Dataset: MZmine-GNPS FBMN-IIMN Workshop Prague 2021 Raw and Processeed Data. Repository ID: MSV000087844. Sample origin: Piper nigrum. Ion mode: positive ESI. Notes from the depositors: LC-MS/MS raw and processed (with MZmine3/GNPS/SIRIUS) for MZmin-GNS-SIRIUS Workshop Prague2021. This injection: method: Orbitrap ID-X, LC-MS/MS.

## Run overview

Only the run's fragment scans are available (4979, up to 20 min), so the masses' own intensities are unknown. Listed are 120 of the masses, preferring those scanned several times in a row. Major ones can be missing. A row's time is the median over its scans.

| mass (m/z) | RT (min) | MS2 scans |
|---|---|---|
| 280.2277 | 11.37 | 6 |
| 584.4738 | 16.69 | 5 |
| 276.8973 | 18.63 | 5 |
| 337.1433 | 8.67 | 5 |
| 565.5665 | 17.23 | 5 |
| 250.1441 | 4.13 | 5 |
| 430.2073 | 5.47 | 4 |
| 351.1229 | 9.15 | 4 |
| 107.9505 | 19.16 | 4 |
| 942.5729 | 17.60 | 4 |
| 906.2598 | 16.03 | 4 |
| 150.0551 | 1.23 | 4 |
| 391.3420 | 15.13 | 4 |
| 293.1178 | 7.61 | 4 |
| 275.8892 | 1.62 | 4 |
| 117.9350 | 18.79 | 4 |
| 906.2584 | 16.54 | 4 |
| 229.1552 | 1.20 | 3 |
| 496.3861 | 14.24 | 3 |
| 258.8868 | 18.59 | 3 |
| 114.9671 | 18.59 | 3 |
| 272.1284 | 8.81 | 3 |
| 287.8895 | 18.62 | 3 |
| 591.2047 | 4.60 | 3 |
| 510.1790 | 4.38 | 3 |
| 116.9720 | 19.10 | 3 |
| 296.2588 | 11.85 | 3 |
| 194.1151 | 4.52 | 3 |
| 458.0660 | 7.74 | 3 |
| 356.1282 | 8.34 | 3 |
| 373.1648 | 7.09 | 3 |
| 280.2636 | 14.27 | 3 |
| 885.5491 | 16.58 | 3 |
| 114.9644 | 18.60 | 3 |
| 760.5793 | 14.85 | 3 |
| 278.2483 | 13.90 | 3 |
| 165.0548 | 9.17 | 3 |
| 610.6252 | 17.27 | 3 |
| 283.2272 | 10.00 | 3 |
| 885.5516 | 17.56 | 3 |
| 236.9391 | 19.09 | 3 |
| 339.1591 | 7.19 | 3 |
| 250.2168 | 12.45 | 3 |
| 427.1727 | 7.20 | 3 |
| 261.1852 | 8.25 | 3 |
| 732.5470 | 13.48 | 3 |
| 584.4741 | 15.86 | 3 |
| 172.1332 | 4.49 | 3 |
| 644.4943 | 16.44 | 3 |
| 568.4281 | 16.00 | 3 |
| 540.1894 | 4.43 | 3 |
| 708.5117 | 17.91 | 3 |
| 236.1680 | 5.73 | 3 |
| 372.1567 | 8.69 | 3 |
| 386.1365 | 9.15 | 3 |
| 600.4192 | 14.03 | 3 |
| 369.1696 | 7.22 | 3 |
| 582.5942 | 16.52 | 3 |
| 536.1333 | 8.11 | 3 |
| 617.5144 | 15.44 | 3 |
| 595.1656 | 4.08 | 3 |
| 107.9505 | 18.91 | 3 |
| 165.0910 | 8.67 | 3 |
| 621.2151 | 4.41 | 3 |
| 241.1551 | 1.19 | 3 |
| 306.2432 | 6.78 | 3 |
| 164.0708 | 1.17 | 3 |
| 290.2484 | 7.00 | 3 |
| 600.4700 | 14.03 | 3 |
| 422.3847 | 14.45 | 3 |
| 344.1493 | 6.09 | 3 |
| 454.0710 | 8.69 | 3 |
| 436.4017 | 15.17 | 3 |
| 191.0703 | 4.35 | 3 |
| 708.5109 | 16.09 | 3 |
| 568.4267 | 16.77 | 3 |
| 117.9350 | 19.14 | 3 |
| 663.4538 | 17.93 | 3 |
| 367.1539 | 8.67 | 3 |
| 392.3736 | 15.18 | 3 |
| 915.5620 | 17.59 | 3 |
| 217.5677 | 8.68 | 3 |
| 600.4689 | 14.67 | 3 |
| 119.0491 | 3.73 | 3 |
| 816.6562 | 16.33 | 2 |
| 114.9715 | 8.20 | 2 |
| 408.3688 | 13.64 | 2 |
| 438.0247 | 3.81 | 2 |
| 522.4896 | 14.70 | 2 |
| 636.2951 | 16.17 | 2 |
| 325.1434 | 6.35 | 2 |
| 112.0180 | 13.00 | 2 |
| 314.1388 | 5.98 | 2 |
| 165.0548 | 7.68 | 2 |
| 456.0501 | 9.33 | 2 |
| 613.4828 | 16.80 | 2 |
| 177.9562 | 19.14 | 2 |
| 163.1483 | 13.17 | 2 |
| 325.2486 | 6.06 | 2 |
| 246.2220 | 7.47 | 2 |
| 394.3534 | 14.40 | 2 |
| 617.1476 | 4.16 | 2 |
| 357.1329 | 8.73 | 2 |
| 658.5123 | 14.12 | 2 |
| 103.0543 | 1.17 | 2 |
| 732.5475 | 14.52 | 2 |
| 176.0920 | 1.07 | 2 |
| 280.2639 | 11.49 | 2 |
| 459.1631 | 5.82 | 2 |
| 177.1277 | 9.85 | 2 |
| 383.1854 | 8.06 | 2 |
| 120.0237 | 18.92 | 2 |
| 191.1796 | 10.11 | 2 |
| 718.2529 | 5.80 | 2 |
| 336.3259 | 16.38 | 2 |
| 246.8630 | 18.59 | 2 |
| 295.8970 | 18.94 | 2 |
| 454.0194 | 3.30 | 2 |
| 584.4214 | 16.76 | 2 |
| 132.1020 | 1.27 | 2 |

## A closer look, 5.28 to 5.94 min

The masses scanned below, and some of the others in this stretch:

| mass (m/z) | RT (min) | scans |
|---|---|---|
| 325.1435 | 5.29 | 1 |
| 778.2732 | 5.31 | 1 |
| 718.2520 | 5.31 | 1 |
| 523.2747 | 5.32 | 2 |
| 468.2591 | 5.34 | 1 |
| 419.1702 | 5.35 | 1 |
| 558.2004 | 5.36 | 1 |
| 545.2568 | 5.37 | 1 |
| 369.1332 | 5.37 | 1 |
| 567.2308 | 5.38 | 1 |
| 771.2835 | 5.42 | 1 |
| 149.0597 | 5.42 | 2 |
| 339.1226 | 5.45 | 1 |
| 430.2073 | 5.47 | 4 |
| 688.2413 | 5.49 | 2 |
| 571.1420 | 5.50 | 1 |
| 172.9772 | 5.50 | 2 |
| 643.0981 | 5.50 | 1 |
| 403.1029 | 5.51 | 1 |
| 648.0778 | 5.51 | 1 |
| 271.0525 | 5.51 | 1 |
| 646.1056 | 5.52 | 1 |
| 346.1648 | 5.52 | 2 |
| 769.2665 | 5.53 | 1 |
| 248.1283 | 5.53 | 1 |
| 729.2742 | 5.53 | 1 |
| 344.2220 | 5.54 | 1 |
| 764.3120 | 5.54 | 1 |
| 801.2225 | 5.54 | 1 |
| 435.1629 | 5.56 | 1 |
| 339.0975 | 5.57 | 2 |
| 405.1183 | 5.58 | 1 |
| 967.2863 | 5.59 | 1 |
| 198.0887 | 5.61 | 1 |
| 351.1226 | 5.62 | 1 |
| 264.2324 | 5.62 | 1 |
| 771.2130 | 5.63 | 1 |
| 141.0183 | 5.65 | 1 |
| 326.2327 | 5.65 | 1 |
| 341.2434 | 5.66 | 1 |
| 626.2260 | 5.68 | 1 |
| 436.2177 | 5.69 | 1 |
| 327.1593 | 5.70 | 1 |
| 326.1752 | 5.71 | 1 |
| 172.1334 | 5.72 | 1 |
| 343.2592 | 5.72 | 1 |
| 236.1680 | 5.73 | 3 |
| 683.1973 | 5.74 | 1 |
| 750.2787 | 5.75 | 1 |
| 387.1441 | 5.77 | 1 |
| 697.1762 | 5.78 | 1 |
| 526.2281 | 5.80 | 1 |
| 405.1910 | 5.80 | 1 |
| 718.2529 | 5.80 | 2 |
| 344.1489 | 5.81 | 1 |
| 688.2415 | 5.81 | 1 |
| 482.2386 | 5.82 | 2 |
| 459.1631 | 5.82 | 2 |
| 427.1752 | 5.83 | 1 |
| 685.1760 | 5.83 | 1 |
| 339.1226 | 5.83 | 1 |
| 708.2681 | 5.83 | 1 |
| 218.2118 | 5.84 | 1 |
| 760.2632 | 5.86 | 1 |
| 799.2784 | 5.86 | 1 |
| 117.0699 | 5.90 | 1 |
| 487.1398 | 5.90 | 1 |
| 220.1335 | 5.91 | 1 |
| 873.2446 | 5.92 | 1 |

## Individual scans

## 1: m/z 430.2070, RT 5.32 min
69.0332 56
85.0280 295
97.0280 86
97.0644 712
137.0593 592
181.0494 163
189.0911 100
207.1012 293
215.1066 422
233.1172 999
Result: Likely formula C20H28O9 ([M+NH4]+, ion C20H32NO9+).

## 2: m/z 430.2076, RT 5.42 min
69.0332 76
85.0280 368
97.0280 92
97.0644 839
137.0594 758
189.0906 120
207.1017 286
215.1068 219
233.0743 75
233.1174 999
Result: Likely formula C20H28O9 ([M+NH4]+, ion C20H32NO9+).

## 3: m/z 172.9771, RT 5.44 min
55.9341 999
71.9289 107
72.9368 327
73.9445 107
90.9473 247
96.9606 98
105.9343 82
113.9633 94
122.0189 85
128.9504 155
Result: Reads as inorganic or metal-containing ion.

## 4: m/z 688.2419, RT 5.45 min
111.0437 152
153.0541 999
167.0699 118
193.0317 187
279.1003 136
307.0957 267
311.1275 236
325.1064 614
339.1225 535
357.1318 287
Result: By mass alone: 153.0541 C8H9O3+, 111.0437 C6H7O2+. No confident formula. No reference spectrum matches.

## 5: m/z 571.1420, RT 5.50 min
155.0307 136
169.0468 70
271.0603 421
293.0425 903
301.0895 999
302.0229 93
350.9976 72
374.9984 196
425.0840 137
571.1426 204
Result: Likely formula C26H28O13 ([M+Na]+, ion C26H28NaO13+).

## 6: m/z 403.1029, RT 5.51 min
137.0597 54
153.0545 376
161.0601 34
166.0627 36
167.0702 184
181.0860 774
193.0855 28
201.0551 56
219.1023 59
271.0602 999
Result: Likely formula C20H18O9 ([M+H]+, ion C20H19O9+).
Possible structures (probability): Frangulin B, Cc1cc(O)c2c(c1)C(=O)c1cc(OC3OCC(O)(CO)C3O)cc(O)c1C2=O as [M+H]+, p=0.43 | Taccalin, Oc1ccc(-c2[o+]c3cc(O)cc(O)c3cc2OC2OCC(O)C(O)C2O)cc1 as [M]+, p=0.04 | OCC1OC(Oc2cc3c(O)cc(O)cc3[o+]c2-c2ccc(O)cc2)C(O)C1O as [M]+, p=0.04 | other, p=0.49

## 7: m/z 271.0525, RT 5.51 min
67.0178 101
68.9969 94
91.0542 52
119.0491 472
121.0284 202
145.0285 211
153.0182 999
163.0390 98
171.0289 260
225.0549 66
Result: By mass alone: 171.0289 C7H7O5+, 91.0542 C7H7+, 67.0178 C4H3O+. No confident formula. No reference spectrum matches.

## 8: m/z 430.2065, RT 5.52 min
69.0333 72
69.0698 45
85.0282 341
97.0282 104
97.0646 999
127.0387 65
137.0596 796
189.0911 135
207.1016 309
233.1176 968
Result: Likely formula C20H28O9 ([M+NH4]+, ion C20H32NO9+).

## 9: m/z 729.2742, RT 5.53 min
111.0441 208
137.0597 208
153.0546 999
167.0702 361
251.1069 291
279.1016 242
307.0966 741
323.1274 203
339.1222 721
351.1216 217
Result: Ion formula C37H45O15+; adduct and structure open.

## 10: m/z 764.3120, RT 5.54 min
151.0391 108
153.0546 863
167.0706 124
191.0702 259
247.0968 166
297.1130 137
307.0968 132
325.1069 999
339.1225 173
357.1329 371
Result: Likely formula C37H46O16 ([M+NH4]+, ion C37H50NO16+).
Possible structures for C37H46O16 [M+NH4]+ (probability): COc1cc(C(O)C(CO)Oc2c(OC)cc(C3Oc4c(OC)cc(C=CCO)cc4C3COC3OC(CO)C(O)C(O)C3O)cc2OC)ccc1O, p=0.12 | COc1cc(C(O)C(CO)Oc2c(OC)cc(C3Oc4c(OC)cc(C=CCO)cc4C3CO)cc2OC)ccc1OC1OC(CO)C(O)C(O)C1O (in silico), p=0.03 | other, p=0.85

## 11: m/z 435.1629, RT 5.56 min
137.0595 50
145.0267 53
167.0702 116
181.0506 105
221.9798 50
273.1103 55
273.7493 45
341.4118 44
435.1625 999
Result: Likely formula C20H28O9 ([M+Na]+, ion C20H28NaO9+). This ion alone may not settle the call.

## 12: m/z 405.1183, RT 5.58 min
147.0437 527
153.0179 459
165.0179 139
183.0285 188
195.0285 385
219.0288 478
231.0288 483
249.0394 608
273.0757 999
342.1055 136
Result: Likely formula C20H20O9 ([M+H]+, ion C20H21O9+).

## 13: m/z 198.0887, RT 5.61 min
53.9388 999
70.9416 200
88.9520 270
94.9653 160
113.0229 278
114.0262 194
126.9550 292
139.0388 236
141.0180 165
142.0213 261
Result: By mass alone: 141.0180 C6H5O4+, 139.0388 C7H7O3+, 113.0229 C5H5O3+. No confident formula. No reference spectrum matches.

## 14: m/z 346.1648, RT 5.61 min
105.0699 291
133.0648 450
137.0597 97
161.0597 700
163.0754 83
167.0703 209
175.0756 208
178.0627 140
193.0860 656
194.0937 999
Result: Ion formula C19H24NO5+; adduct and structure open.

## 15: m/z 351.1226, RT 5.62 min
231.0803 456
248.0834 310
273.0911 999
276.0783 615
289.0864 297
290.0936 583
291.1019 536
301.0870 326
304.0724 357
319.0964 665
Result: Ion formula C21H19O5+; adduct and structure open.

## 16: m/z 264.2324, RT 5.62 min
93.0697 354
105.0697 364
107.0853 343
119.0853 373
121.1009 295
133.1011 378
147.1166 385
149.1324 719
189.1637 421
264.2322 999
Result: Likely formula C17H29NO ([M+H]+, ion C17H30NO+).

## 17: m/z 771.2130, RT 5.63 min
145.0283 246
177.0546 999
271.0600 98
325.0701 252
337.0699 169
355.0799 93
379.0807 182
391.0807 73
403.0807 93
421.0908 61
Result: Ion formula C37H39O18+; adduct and structure open.

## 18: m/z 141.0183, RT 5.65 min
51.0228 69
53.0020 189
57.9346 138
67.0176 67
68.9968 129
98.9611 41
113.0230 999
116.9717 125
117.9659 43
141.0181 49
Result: Likely formula C6H4O4 ([M+H]+, ion C6H5O4+).
Possible structures for C6H4O4 [M+H]+ (probability): 3,5-dihydroxycyclohexa-3,5-diene-1,2-dione, O=C1C=C(O)C=C(O)C1=O, p=0.24 | 4-hydroxy-2-oxopyran-3-carbaldehyde, O=Cc1c(O)ccoc1=O, p=0.14 | 3-hydroxy-4-oxopyran-2-carbaldehyde, O=Cc1occc(=O)c1O, p=0.04 | other, p=0.58

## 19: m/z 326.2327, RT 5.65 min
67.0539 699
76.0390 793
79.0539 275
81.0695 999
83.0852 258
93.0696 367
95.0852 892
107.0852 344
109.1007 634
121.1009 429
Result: Ion formula C18H32NO4+; adduct and structure open. Likely class: Carboxylic acids and derivatives.

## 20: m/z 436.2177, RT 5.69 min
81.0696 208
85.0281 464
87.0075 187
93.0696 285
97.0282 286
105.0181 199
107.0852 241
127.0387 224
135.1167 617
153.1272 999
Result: Likely formula C19H30O10 ([M+NH4]+, ion C19H34NO10+).

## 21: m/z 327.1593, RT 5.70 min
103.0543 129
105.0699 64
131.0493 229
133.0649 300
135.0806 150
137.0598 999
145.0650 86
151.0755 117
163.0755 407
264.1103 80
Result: Ion formula C20H23O4+; adduct and structure open.

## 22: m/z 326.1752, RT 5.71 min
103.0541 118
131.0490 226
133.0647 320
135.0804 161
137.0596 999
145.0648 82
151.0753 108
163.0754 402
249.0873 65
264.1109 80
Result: Ion formula C20H24NO3+; adduct and structure open.

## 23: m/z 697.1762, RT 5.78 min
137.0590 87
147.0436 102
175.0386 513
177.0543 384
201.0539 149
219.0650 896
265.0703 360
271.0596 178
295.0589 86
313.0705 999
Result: Formula only (level 4): C34H32O16, [M+H]+.

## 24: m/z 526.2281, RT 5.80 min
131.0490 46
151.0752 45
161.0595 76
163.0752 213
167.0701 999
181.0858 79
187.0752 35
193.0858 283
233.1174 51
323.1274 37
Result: Likely formula C25H32O11 ([M+NH4]+, ion C25H36NO11+). Likely class: Dibenzylbutane lignans.

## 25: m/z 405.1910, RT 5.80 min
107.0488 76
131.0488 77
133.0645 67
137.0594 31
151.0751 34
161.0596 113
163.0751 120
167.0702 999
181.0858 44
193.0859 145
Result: Ion formula C22H29O7+; adduct and structure open.

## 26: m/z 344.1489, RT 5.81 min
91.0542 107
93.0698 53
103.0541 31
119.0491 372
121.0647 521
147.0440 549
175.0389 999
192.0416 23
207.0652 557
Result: Neutral formula C19H21NO5 ([M+H]+); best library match N-trans-Sinapoyltyramine, SMILES COc1cc(C=CC(=O)NCCc2ccc(O)cc2)cc(OC)c1O.

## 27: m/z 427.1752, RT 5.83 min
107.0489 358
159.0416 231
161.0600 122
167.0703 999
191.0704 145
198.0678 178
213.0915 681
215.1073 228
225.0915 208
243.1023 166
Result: Tentative composition C24H27O7+.

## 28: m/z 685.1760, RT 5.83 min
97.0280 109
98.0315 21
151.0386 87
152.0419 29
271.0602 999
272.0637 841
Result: By mass alone: 97.0280 C5H5O2+. Candidate ion formulas, none certain: C32H30N4NaO12+, score 0.11. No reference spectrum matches.

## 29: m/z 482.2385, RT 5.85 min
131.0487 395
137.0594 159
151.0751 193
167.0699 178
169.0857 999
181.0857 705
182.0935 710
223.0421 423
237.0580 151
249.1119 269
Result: By mass alone: 169.0857 C9H13O3+, 151.0751 C9H11O2+. No confident formula. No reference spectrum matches.

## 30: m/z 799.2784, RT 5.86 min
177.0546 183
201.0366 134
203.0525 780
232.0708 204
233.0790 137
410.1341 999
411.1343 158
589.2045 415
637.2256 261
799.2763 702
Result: Likely formula C38H48O17 ([M+Na]+, ion C38H48NaO17+).

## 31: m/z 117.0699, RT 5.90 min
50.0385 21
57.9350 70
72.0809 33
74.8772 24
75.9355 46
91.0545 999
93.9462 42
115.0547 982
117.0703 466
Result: Ion formula C9H9+; adduct and structure open.

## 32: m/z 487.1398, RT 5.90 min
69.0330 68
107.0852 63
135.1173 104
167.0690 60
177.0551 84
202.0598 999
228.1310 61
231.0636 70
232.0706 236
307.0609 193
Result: By mass alone: 107.0852 C8H11+, 69.0330 C4H5O+. No confident formula. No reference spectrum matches.

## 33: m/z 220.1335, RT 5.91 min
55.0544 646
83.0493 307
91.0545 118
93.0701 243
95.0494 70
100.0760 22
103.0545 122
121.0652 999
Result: Ion formula C13H18NO2+; adduct and structure open. Likely class: Phenols.

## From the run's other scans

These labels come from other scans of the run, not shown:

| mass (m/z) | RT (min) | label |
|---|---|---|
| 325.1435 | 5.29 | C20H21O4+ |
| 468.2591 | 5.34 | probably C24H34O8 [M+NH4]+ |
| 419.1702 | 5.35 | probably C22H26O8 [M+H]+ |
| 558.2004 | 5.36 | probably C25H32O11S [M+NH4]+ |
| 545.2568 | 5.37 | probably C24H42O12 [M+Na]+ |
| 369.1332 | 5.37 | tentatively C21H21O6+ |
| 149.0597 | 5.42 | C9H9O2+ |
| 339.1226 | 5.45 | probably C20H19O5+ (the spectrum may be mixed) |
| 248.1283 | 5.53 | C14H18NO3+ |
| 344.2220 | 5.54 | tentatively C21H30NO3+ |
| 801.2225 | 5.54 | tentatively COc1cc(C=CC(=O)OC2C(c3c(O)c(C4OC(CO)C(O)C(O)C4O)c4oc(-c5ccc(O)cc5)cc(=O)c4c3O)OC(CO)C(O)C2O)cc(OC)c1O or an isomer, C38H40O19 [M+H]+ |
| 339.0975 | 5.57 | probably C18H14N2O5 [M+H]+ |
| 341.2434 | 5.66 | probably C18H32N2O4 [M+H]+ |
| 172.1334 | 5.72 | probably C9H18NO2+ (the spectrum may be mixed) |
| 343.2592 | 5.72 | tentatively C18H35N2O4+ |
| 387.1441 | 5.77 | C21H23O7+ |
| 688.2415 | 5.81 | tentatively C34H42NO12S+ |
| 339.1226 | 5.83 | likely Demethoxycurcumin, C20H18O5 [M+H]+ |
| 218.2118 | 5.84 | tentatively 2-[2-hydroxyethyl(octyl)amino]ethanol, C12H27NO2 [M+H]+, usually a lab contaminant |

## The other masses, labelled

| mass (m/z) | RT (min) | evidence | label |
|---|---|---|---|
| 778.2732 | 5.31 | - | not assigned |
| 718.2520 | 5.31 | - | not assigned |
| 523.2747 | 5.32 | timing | probably [M+H]+ of the molecule that gives 545.2568 (C24H42O12) |
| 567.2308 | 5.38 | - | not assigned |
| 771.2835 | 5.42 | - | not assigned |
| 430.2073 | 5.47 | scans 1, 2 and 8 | probably C20H28O9 [M+NH4]+ |
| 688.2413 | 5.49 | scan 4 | not assigned |
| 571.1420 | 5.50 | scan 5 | probably C26H28O13 [M+Na]+ |
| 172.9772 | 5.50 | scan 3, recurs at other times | probably an inorganic or metal-containing ion (perhaps background, or a peak's tail) |
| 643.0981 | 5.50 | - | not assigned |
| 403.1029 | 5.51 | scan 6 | probably C20H18O9 [M+H]+ |
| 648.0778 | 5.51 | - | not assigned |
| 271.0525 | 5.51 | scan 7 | not assigned |
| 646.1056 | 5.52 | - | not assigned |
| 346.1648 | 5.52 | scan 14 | C19H24NO5+ |
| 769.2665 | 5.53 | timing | probably [M+Na]+ of the molecule that gives 764.3120 (C37H46O16) |
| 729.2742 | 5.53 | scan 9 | C37H45O15+ |
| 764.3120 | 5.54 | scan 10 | probably C37H46O16 [M+NH4]+ |
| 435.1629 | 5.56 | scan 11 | probably C20H28O9 [M+Na]+ |
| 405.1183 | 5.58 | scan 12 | probably C20H20O9 [M+H]+ |
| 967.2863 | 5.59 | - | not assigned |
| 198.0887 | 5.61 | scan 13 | not assigned |
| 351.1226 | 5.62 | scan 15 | C21H19O5+ |
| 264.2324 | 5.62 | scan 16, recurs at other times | probably C17H29NO [M+H]+ (perhaps background, or a peak's tail) |
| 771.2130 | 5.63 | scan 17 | C37H39O18+ |
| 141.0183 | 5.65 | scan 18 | probably C6H4O4 [M+H]+ |
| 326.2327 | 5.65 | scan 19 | C18H32NO4+ |
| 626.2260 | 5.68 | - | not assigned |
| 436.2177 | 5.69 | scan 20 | probably C19H30O10 [M+NH4]+ |
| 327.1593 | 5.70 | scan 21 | C20H23O4+ |
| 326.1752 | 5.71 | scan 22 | C20H24NO3+ |
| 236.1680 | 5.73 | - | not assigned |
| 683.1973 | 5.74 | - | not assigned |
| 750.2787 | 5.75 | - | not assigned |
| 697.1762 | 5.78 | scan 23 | probably C34H32O16 [M+H]+ |
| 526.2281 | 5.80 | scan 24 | probably C25H32O11 [M+NH4]+ |
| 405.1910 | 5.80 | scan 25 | C22H29O7+ |
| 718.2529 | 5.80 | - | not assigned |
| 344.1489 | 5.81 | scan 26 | putatively N-trans-Sinapoyltyramine, C19H21NO5 [M+H]+ |
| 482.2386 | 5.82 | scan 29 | not assigned |
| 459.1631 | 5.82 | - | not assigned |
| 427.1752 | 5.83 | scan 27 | tentatively C24H27O7+ |
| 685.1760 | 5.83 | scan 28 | not assigned |
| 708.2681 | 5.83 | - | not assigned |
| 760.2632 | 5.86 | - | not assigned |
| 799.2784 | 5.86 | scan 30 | probably C38H48O17 [M+Na]+ |
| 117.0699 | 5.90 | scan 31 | C9H9+ |
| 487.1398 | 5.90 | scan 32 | not assigned |
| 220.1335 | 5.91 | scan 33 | C13H18NO2+ |
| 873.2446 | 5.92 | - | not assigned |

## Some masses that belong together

- At 5.37 min, 2 masses probably come from one molecule, C24H42O12: 545.2568 [M+Na]+ and 523.2747 [M+H]+.
- At 5.54 min, 2 masses probably come from one molecule, C37H46O16: 764.3120 [M+NH4]+ and 769.2665 [M+Na]+.